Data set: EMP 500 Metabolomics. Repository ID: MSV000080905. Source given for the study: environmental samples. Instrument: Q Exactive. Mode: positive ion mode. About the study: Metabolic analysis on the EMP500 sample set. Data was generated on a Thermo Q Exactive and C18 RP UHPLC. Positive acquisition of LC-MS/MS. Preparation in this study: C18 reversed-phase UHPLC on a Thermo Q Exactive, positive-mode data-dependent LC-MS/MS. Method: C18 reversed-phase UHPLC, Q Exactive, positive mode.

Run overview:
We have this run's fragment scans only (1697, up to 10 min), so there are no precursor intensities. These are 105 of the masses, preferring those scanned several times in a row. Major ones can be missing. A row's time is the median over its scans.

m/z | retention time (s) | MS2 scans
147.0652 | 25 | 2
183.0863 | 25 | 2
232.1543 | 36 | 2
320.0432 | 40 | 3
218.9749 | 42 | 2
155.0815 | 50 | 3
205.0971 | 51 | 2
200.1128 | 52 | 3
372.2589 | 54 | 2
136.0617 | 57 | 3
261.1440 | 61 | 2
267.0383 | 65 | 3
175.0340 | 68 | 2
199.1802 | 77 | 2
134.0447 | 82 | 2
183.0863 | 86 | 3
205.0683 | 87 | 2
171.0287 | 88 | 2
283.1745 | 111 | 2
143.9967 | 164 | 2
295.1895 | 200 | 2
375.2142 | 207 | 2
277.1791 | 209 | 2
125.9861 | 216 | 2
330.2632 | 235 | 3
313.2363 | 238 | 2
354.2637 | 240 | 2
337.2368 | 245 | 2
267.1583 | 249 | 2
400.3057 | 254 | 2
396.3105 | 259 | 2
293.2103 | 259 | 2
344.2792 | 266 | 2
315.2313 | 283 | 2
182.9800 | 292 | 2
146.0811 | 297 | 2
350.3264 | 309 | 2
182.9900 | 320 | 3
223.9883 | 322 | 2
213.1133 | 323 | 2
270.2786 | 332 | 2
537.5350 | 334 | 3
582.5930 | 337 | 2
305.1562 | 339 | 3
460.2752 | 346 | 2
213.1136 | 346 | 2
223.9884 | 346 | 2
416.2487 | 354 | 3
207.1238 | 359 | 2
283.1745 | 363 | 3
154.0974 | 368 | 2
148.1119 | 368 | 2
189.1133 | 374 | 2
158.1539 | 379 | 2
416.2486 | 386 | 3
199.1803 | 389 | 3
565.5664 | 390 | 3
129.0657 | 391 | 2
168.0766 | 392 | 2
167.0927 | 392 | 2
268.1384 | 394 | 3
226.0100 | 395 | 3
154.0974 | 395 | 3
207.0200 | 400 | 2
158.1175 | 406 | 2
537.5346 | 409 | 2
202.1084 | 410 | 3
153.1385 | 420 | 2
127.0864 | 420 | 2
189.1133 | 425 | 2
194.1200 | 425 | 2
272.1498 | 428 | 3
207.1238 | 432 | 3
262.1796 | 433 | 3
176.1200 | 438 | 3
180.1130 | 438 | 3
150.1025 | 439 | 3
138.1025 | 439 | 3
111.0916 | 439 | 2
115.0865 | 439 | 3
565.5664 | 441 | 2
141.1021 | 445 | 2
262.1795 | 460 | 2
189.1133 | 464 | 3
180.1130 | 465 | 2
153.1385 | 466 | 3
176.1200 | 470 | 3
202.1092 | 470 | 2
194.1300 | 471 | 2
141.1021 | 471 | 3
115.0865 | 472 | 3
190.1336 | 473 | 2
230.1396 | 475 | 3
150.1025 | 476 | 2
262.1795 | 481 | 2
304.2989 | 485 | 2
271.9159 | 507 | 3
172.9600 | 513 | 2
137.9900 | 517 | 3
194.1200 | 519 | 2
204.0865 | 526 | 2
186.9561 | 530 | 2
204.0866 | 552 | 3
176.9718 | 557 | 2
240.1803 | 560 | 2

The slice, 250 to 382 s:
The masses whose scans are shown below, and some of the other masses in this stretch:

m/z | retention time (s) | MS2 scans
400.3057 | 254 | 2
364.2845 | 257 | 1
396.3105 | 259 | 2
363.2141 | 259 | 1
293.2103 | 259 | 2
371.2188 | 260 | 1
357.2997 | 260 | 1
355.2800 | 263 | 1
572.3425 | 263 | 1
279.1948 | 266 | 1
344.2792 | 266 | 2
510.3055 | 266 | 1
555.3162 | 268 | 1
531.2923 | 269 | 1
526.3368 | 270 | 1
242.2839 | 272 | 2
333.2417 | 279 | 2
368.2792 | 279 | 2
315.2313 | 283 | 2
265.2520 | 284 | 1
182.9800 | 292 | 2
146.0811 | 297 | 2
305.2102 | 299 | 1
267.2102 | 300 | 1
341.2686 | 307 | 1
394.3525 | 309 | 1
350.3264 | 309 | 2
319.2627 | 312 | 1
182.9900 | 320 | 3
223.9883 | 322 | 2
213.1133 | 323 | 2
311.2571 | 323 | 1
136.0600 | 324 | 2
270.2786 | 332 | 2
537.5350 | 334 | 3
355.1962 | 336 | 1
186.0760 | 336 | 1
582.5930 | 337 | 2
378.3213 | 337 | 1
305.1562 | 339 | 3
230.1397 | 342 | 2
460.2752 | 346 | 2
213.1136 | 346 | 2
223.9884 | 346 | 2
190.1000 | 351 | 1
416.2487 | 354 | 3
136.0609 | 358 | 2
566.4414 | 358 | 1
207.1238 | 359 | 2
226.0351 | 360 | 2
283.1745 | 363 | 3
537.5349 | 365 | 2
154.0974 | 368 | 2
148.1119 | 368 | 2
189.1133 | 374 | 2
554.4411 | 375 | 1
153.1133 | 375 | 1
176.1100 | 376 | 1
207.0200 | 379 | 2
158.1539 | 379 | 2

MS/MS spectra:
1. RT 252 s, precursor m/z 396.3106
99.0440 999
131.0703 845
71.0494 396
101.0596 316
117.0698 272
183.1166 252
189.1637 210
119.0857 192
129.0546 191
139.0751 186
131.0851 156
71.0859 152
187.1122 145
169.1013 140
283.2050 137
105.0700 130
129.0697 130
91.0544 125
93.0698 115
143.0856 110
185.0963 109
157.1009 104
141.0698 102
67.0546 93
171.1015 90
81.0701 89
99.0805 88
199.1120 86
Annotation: Tentative composition C23H42NO4+.
Assigned peaks: 67.0546 C5H7+ | 71.0494 C4H7O+ | 71.0859 C5H11+ | 81.0701 C6H9+ | 91.0544 C7H7+ | 93.0698 C7H9+ | 99.0440 C5H7O2+ | 99.0805 C6H11O+ | 101.0596 C5H9O2+ | 105.0700 C8H9+ | 117.0698 C9H9+ | 119.0857 C9H11+ | 129.0546 C6H9O3+ | 129.0697 C10H9+ | 131.0703 C6H11O3+ | 131.0851 C10H11+ | 139.0751 C8H11O2+ | 141.0698 C11H9+ | 143.0856 C11H11+ | 157.1009 C12H13+ | 169.1013 C13H13+ | 171.1015 C9H15O3+ | 183.1166 C14H15+ | 185.0963 C13H13O+ | 187.1122 C13H15O+ | 189.1637 C14H21+ | 199.1120 C14H15O+ | 283.2050 C20H27O+

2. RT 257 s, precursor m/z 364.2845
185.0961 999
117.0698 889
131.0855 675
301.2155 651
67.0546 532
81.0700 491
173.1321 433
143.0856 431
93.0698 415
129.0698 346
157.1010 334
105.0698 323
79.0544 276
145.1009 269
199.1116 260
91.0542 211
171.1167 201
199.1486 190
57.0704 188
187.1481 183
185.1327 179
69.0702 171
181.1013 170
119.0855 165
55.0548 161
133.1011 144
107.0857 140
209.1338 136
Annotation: Ion formula C22H38NO3+; adduct and structure open.
Assigned peaks: 55.0548 C4H7+ | 57.0704 C4H9+ | 67.0546 C5H7+ | 69.0702 C5H9+ | 79.0544 C6H7+ | 81.0700 C6H9+ | 91.0542 C7H7+ | 93.0698 C7H9+ | 105.0698 C8H9+ | 107.0857 C8H11+ | 117.0698 C9H9+ | 119.0855 C9H11+ | 129.0698 C10H9+ | 131.0855 C10H11+ | 133.1011 C10H13+ | 143.0856 C11H11+ | 145.1009 C11H13+ | 157.1010 C12H13+ | 171.1167 C13H15+ | 173.1321 C13H17+ | 181.1013 C14H13+ | 185.0961 C13H13O+ | 185.1327 C14H17+ | 187.1481 C14H19+ | 199.1116 C14H15O+ | 199.1486 C15H19+ | 301.2155 C20H29O2+

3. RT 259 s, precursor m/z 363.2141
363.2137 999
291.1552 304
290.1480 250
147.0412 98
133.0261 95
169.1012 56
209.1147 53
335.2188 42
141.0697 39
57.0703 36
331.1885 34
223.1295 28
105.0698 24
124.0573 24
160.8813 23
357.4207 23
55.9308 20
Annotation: Ion C19H32NaO5+, likely [M+Na]+ of C19H32O5; structure open.
Assigned peaks: 57.0703 C4H9+ | 105.0698 C8H9+ | 133.0261 C6H6NaO2+ | 141.0697 C11H9+ | 147.0412 C7H8NaO2+ | 169.1012 C13H13+ | 209.1147 C10H18NaO3+ | 223.1295 C11H20NaO3+ | 290.1480 C15H23NaO4+• | 291.1552 C15H24NaO4+ (C4H8O lost) | 331.1885 C18H28NaO4+ (CH4O lost) | 335.2188 C18H32NaO4+ (CO lost) | 363.2137 C19H32NaO5+ (precursor)

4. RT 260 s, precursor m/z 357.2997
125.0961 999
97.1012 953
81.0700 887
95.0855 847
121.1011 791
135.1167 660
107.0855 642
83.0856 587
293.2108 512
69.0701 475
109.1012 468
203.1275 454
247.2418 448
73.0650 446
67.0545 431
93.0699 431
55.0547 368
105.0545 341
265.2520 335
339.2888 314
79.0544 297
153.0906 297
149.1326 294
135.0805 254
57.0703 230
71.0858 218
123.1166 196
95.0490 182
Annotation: Ion C21H41O4+, likely [M+H]+ of C21H40O4; structure open.
Assigned peaks: 55.0547 C4H7+ | 57.0703 C4H9+ | 67.0545 C5H7+ | 69.0701 C5H9+ | 71.0858 C5H11+ | 73.0650 C4H9O+ | 79.0544 C6H7+ | 81.0700 C6H9+ | 83.0856 C6H11+ | 93.0699 C7H9+ | 95.0490 C6H7O+ | 95.0855 C7H11+ | 97.1012 C7H13+ | 105.0545 C4H9O3+ | 107.0855 C8H11+ | 109.1012 C8H13+ | 121.1011 C9H13+ | 123.1166 C9H15+ | 125.0961 C8H13O+ | 135.0805 C9H11O+ | 135.1167 C10H15+ | 149.1326 C11H17+ | 153.0906 C9H13O2+ | 203.1275 C10H19O4+ | 247.2418 C18H31+ | 265.2520 C18H33O+ (C3H8O3 lost) | 339.2888 C21H39O3+ (H2O lost)

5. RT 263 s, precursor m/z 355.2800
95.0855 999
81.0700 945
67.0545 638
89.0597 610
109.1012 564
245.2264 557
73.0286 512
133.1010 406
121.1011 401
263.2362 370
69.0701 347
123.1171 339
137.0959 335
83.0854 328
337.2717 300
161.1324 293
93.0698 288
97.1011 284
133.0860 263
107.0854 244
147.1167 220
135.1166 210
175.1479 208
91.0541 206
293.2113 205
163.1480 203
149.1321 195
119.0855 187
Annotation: Formula C19H40O4 ([M+Na]+), rings plus double bonds: 0. No structure assigned.
Assigned peaks: 67.0545 C5H7+ | 69.0701 C5H9+ | 73.0286 C3H5O2+ | 81.0700 C6H9+ | 83.0854 C6H11+ | 91.0541 C7H7+ | 93.0698 C7H9+ | 95.0855 C7H11+ | 97.1011 C7H13+ | 107.0854 C8H11+ | 109.1012 C8H13+ | 119.0855 C9H11+ | 121.1011 C9H13+ | 123.1171 C9H15+ | 133.1010 C10H13+ | 135.1166 C10H15+ | 137.0959 C9H13O+ | 147.1167 C11H15+ | 149.1321 C11H17+ | 161.1324 C12H17+ | 163.1480 C12H19+ | 175.1479 C13H19+ | 245.2264 C18H29+ | 263.2362 C18H31O+ | 337.2717 C19H38NaO3+ (H2O lost)

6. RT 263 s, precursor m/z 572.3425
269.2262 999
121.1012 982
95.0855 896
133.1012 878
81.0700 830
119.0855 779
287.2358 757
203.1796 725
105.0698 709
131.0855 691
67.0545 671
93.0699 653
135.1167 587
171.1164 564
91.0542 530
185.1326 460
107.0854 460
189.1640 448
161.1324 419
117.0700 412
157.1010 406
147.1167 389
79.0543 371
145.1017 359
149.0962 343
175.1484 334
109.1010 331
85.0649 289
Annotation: Ion C29H50NO10+, likely [M+NH4]+ of C29H46O10; structure open.
Assigned peaks: 67.0545 C5H7+ | 79.0543 C6H7+ | 81.0700 C6H9+ | 85.0649 C5H9O+ | 91.0542 C7H7+ | 93.0699 C7H9+ | 95.0855 C7H11+ | 105.0698 C8H9+ | 107.0854 C8H11+ | 109.1010 C8H13+ | 117.0700 C9H9+ | 119.0855 C9H11+ | 121.1012 C9H13+ | 131.0855 C10H11+ | 133.1012 C10H13+ | 135.1167 C10H15+ | 145.1017 C11H13+ | 147.1167 C11H15+ | 149.0962 C10H13O+ | 157.1010 C12H13+ | 161.1324 C12H17+ | 171.1164 C13H15+ | 175.1484 C13H19+ | 185.1326 C14H17+ | 189.1640 C14H21+ | 203.1796 C15H23+ | 269.2262 C20H29+ | 287.2358 C20H31O+

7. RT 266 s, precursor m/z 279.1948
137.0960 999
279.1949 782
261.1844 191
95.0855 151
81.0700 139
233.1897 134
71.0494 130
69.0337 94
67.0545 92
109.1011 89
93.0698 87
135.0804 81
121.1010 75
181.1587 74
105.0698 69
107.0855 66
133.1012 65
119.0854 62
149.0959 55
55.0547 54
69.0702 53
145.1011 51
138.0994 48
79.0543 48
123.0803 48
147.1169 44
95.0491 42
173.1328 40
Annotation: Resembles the [M+H]+ spectrum of 1-methyl-4-(6-methylhept-5-en-2-yl)-2,3-dioxabicyclo[2.2.2]oct-5-ene (CC(C)=CCCC(C)C12C=CC(C)(CC1)OO2, m/z 237.1849); the precursor differs by +C2H2O. Likely C17H26O3, observed as [M+H]+. The scaffold is a hypothesis.
Assigned peaks: 55.0547 C4H7+ | 67.0545 C5H7+ | 69.0702 C5H9+ | 71.0494 C4H7O+ | 79.0543 C6H7+ | 81.0700 C6H9+ | 93.0698 C7H9+ | 95.0491 C6H7O+ | 95.0855 C7H11+ | 105.0698 C8H9+ | 107.0855 C8H11+ | 109.1011 C8H13+ | 119.0854 C9H11+ | 121.1010 C9H13+ | 123.0803 C8H11O+ | 133.1012 C10H13+ | 135.0804 C9H11O+ | 137.0960 C9H13O+ | 145.1011 C11H13+ | 147.1169 C11H15+ | 149.0959 C10H13O+ | 233.1897 C16H25O+ (CH2O2 lost) | 261.1844 C17H25O2+ (H2O lost) | 279.1949 C17H27O3+ (precursor)

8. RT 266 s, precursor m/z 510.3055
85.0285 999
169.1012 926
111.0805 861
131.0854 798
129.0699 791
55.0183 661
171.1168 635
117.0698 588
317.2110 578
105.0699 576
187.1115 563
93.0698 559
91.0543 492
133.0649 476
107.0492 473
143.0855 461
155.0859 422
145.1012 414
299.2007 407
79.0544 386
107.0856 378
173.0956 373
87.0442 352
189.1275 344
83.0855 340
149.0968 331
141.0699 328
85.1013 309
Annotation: Tentative composition C27H44NO8+.
Assigned peaks: 55.0183 C3H3O+ | 79.0544 C6H7+ | 83.0855 C6H11+ | 85.0285 C4H5O2+ | 85.1013 C6H13+ | 87.0442 C4H7O2+ | 91.0543 C7H7+ | 93.0698 C7H9+ | 105.0699 C8H9+ | 107.0492 C7H7O+ | 107.0856 C8H11+ | 111.0805 C7H11O+ | 117.0698 C9H9+ | 129.0699 C10H9+ | 131.0854 C10H11+ | 133.0649 C9H9O+ | 141.0699 C11H9+ | 143.0855 C11H11+ | 145.1012 C11H13+ | 149.0968 C10H13O+ | 155.0859 C12H11+ | 169.1012 C13H13+ | 171.1168 C13H15+ | 173.0956 C12H13O+ | 187.1115 C13H15O+ | 189.1275 C13H17O+ | 299.2007 C20H27O2+ | 317.2110 C20H29O3+

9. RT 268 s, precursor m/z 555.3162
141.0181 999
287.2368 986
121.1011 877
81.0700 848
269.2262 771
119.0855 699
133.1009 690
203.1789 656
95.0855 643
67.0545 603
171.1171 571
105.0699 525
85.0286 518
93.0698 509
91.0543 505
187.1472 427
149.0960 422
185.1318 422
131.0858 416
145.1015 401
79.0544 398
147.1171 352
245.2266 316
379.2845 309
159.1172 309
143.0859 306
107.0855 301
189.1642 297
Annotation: Appears at about the same time as scan 6, and together they fit one molecule, C29H46O10, as [M+NH4]+ there and [M+H]+ here. That would make the ion C29H47O10+.
Assigned peaks: 67.0545 C5H7+ | 79.0544 C6H7+ | 81.0700 C6H9+ | 85.0286 C4H5O2+ | 91.0543 C7H7+ | 93.0698 C7H9+ | 95.0855 C7H11+ | 105.0699 C8H9+ | 107.0855 C8H11+ | 119.0855 C9H11+ | 121.1011 C9H13+ | 131.0858 C10H11+ | 133.1009 C10H13+ | 141.0181 C6H5O4+ | 143.0859 C11H11+ | 145.1015 C11H13+ | 147.1171 C11H15+ | 149.0960 C10H13O+ | 159.1172 C12H15+ | 171.1171 C13H15+ | 185.1318 C14H17+ | 187.1472 C14H19+ | 189.1642 C14H21+ | 203.1789 C15H23+ | 245.2266 C18H29+ | 269.2262 C20H29+ | 287.2368 C20H31O+ | 379.2845 C23H39O4+

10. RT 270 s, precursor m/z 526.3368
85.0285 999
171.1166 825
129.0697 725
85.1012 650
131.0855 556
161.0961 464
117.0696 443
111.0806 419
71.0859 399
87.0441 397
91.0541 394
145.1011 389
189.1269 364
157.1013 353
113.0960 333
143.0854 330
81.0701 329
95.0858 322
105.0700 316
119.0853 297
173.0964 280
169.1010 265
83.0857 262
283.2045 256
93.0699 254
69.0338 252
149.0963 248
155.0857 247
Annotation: Ion C28H48NO8+, likely [M+NH4]+ of C28H44O8; structure open.
Assigned peaks: 69.0338 C4H5O+ | 71.0859 C5H11+ | 81.0701 C6H9+ | 83.0857 C6H11+ | 85.0285 C4H5O2+ | 85.1012 C6H13+ | 87.0441 C4H7O2+ | 91.0541 C7H7+ | 93.0699 C7H9+ | 95.0858 C7H11+ | 105.0700 C8H9+ | 111.0806 C7H11O+ | 113.0960 C7H13O+ | 117.0696 C9H9+ | 119.0853 C9H11+ | 129.0697 C10H9+ | 131.0855 C10H11+ | 143.0854 C11H11+ | 145.1011 C11H13+ | 149.0963 C10H13O+ | 155.0857 C12H11+ | 157.1013 C12H13+ | 161.0961 C11H13O+ | 169.1010 C13H13+ | 171.1166 C13H15+ | 173.0964 C12H13O+ | 189.1269 C13H17O+ | 283.2045 C20H27O+

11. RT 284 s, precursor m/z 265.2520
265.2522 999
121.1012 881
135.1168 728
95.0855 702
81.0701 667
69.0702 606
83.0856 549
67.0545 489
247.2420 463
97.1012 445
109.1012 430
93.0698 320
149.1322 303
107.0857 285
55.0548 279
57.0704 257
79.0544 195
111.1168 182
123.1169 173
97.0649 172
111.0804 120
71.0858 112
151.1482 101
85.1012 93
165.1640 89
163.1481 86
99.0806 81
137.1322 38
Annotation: Ion formula C18H33O+; adduct and structure open. Class: Fatty Acyls.
Assigned peaks: 55.0548 C4H7+ | 57.0704 C4H9+ | 67.0545 C5H7+ | 69.0702 C5H9+ | 71.0858 C5H11+ | 79.0544 C6H7+ | 81.0701 C6H9+ | 83.0856 C6H11+ | 85.1012 C6H13+ | 93.0698 C7H9+ | 95.0855 C7H11+ | 97.0649 C6H9O+ | 97.1012 C7H13+ | 99.0806 C6H11O+ | 107.0857 C8H11+ | 109.1012 C8H13+ | 111.0804 C7H11O+ | 111.1168 C8H15+ | 121.1012 C9H13+ | 123.1169 C9H15+ | 135.1168 C10H15+ | 137.1322 C10H17+ | 149.1322 C11H17+ | 151.1482 C11H19+ | 163.1481 C12H19+ | 165.1640 C12H21+ | 247.2420 C18H31+ (H2O lost) | 265.2522 C18H33O+ (precursor)

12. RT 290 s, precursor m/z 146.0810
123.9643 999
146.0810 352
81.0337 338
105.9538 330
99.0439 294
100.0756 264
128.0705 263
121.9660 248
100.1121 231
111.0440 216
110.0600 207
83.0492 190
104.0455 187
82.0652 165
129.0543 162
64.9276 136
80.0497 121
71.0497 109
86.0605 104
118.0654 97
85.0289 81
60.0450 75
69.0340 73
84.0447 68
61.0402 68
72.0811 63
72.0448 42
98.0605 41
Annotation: Tentative composition C6H12NO3+. Another ion of the same compound would help confirm this.
Assigned peaks: 60.0450 C2H6NO+ (C4H6O2 lost) | 69.0340 C4H5O+ (C2H7NO2 lost) | 71.0497 C4H7O+ (C2H5NO2 lost) | 72.0448 C3H6NO+ (C3H6O2 lost) | 72.0811 C4H10N+ (C2H2O3 lost) | 80.0497 C5H6N+ | 81.0337 C5H5O+ | 82.0652 C5H8N+ (CH2O2 + H2O lost) | 83.0492 C5H7O+ (CH5NO2 lost) | 84.0447 C4H6NO+ (C2H6O2 lost) | 85.0289 C4H5O2+ (C2H7NO lost) | 86.0605 C4H8NO+ (C2H4O2 lost) | 98.0605 C5H8NO+ (CH4O2 lost) | 99.0439 C5H7O2+ (CH5NO lost) | 100.0756 C5H10NO+ (CH2O2 lost) | 110.0600 C6H8NO+ (2 H2O lost) | 111.0440 C6H7O2+ (H2O + NH3 lost) | 128.0705 C6H10NO2+ (H2O lost) | 129.0543 C6H9O3+ (NH3 lost) | 146.0810 C6H12NO3+ (precursor)

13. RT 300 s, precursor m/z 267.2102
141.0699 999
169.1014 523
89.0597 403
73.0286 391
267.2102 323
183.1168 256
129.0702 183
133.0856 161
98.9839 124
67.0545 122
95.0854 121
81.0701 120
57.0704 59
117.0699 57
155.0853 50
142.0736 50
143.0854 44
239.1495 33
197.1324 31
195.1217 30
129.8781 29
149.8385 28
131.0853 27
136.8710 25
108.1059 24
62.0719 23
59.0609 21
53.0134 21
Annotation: Ion formula C20H27+; adduct and structure open.
Assigned peaks: 57.0704 C4H9+ | 67.0545 C5H7+ | 81.0701 C6H9+ | 95.0854 C7H11+ | 117.0699 C9H9+ | 129.0702 C10H9+ | 141.0699 C11H9+ | 143.0854 C11H11+ | 155.0853 C12H11+ | 169.1014 C13H13+ (C7H14 lost) | 183.1168 C14H15+ (C6H12 lost) | 267.2102 C20H27+ (precursor)

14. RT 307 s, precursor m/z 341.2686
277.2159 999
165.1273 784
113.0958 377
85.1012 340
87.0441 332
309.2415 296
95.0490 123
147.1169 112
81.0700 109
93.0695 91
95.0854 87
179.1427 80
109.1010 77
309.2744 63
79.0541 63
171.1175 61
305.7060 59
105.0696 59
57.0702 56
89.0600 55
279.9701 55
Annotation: Ion C20H37O4+, likely [M+H]+ of C20H36O4; structure open.
Assigned peaks: 57.0702 C4H9+ | 79.0541 C6H7+ | 81.0700 C6H9+ | 85.1012 C6H13+ | 87.0441 C4H7O2+ | 93.0695 C7H9+ | 95.0490 C6H7O+ | 95.0854 C7H11+ | 105.0696 C8H9+ | 109.1010 C8H13+ | 113.0958 C7H13O+ | 147.1169 C11H15+ | 165.1273 C11H17O+ | 171.1175 C13H15+ | 179.1427 C12H19O+ | 277.2159 C18H29O2+ | 309.2415 C19H33O3+ (CH4O lost)
Chance of each structure for C20H36O4 [M+H]+: dimethyl (Z)-2-hexyl-3-octylbut-2-enedioate, CCCCCCCCC(C(=O)OC)=C(CCCCCC)C(=O)OC (0.05) | CCCCCCC(=O)C=CC(CCCCCCCC(=O)OC)OC (in silico) (0.03) | dimethyl (E)-octadec-9-enedioate, COC(=O)CCCCCCCC=CCCCCCCCC(=O)OC (0.03) | not listed (0.89)

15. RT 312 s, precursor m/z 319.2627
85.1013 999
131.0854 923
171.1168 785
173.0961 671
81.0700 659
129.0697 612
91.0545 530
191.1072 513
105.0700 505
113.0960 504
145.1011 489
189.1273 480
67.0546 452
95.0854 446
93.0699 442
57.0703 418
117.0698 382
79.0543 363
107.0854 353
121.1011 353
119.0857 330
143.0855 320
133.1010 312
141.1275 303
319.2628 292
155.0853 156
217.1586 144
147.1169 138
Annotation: Ion formula C21H35O2+; adduct and structure open.
Assigned peaks: 57.0703 C4H9+ | 67.0546 C5H7+ | 79.0543 C6H7+ | 81.0700 C6H9+ | 85.1013 C6H13+ | 91.0545 C7H7+ | 93.0699 C7H9+ | 95.0854 C7H11+ | 105.0700 C8H9+ | 107.0854 C8H11+ | 113.0960 C7H13O+ | 117.0698 C9H9+ | 119.0857 C9H11+ | 121.1011 C9H13+ | 129.0697 C10H9+ | 131.0854 C10H11+ | 133.1010 C10H13+ | 141.1275 C9H17O+ | 143.0855 C11H11+ | 145.1011 C11H13+ | 147.1169 C11H15+ | 155.0853 C12H11+ | 171.1168 C13H15+ | 173.0961 C12H13O+ | 189.1273 C13H17O+ | 191.1072 C12H15O2+ | 217.1586 C15H21O+ | 319.2628 C21H35O2+ (precursor)

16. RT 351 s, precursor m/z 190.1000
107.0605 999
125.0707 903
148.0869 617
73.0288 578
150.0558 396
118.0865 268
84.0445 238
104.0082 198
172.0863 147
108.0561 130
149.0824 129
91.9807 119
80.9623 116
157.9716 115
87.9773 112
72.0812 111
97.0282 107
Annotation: Small ions: 84.0445 C4H6NO+, 72.0812 C4H10N+.

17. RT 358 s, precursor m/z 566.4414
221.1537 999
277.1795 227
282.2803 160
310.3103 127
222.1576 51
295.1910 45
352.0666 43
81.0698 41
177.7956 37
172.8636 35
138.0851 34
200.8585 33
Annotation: Ranked ion formulas (unconfirmed): C33H60NO6+, score 0.81. Under C33H60NO6+: fragments: 310.3103 C20H40NO+, 295.1910 C17H27O4+, 282.2803 C18H36NO+, 277.1795 C17H25O3+, 221.1537 C14H21O2+, 81.0698 C6H9+.

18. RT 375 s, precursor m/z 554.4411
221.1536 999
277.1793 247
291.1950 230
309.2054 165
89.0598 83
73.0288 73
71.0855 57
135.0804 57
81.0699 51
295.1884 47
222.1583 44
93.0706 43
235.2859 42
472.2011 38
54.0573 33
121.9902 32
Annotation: Ion C32H60NO6+, likely [M+NH4]+ of C32H56O6; structure open.
Assigned peaks: 71.0855 C5H11+ | 73.0288 C3H5O2+ | 81.0699 C6H9+ | 93.0706 C7H9+ | 135.0804 C9H11O+ | 221.1536 C14H21O2+ | 277.1793 C17H25O3+ | 291.1950 C18H27O3+ | 309.2054 C18H29O4+

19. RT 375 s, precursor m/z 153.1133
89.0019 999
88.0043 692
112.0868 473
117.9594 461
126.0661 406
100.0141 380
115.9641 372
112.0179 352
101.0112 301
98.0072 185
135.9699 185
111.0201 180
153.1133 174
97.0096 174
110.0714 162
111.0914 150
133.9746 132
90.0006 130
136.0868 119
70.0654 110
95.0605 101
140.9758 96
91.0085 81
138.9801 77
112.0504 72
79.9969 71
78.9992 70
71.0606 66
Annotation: Tentative composition C7H13N4+. Some main peaks are unassigned, so the spectrum may be mixed.

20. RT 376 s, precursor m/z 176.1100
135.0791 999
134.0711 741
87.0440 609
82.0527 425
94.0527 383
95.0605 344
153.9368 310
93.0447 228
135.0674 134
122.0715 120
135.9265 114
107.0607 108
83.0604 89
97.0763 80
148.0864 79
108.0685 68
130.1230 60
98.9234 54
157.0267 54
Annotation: Small ions: 130.1230 C7H16NO+.

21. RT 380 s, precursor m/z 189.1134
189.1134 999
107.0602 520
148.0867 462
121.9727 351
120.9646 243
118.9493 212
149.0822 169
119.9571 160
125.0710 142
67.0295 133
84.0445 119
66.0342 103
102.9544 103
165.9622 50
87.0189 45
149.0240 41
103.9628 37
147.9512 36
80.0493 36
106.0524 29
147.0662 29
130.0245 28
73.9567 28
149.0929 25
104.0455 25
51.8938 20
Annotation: Ion formula C10H13N4+; adduct and structure open. This scan alone may not settle the call.
Assigned peaks: 66.0342 C4H4N+ | 67.0295 C3H3N2+ | 80.0493 C5H6N+ | 107.0602 C6H7N2+ (C4H6N2 lost) | 147.0662 C7H7N4+ (C3H6 lost) | 148.0867 C8H10N3+ (C2H3N lost) | 149.0822 C7H9N4+ (C3H4 lost) | 189.1134 C10H13N4+ (precursor)

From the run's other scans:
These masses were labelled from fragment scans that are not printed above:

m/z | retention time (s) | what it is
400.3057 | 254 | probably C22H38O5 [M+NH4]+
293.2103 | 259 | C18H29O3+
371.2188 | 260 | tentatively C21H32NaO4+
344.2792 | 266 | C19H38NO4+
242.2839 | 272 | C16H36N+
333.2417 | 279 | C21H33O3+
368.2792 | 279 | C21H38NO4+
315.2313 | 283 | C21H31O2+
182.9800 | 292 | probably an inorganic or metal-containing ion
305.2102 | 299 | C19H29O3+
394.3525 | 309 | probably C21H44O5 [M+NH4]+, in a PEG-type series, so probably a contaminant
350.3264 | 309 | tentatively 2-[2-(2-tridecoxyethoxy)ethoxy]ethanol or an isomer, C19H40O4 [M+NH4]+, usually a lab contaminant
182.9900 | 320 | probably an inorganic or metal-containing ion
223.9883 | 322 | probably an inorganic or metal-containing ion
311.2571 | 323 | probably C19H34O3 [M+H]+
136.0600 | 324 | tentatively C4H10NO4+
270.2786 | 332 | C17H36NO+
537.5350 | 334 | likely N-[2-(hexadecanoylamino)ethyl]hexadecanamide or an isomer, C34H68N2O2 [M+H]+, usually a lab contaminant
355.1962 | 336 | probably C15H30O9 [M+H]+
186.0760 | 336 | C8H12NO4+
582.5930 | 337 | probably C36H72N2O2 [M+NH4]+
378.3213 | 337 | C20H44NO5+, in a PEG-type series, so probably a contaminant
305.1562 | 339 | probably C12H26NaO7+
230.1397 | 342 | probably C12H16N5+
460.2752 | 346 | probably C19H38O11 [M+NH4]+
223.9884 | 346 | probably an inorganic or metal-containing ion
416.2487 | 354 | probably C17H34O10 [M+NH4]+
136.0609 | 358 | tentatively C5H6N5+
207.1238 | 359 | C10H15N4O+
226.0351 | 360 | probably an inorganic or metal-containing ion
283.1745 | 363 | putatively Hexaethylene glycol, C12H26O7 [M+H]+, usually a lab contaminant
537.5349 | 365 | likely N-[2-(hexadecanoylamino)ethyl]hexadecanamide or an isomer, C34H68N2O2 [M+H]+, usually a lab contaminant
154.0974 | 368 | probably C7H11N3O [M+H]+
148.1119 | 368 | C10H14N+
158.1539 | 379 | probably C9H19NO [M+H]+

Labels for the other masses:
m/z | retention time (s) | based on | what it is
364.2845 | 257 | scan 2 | C22H38NO3+
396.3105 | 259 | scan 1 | tentatively C23H42NO4+
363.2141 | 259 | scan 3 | probably C19H32O5 [M+Na]+
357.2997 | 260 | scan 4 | probably C21H40O4 [M+H]+
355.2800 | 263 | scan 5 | probably C19H40O4 [M+Na]+
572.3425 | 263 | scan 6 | probably C29H46O10 [M+NH4]+
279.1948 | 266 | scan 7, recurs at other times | probably C17H26O3 [M+H]+ (perhaps background, or a peak's tail)
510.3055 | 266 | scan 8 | tentatively C27H44NO8+
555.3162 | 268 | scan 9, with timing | probably [M+H]+ of the molecule that gives 572.3425 (C29H46O10)
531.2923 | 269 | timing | probably [M+Na]+ of the molecule that gives 526.3368 (C28H44O8)
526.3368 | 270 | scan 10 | probably C28H44O8 [M+NH4]+
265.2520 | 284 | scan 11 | C18H33O+
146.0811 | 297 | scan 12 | tentatively C6H12NO3+
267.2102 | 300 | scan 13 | C20H27+
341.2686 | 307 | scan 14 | probably C20H36O4 [M+H]+
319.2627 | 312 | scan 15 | C21H35O2+
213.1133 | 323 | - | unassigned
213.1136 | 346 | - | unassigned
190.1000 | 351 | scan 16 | unassigned
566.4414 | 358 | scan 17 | unassigned
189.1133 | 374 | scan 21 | probably C10H13N4+
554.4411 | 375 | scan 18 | probably C32H56O6 [M+NH4]+
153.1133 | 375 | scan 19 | tentatively C7H13N4+ (the spectrum may be mixed)
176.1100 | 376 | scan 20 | unassigned
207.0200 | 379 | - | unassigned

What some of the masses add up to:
- At 263 s, 2 masses probably come from one molecule, C29H46O10: 572.3425 [M+NH4]+ and 555.3162 [M+H]+.
- At 270 s, 2 masses probably come from one molecule, C28H44O8: 526.3368 [M+NH4]+ and 531.2923 [M+Na]+.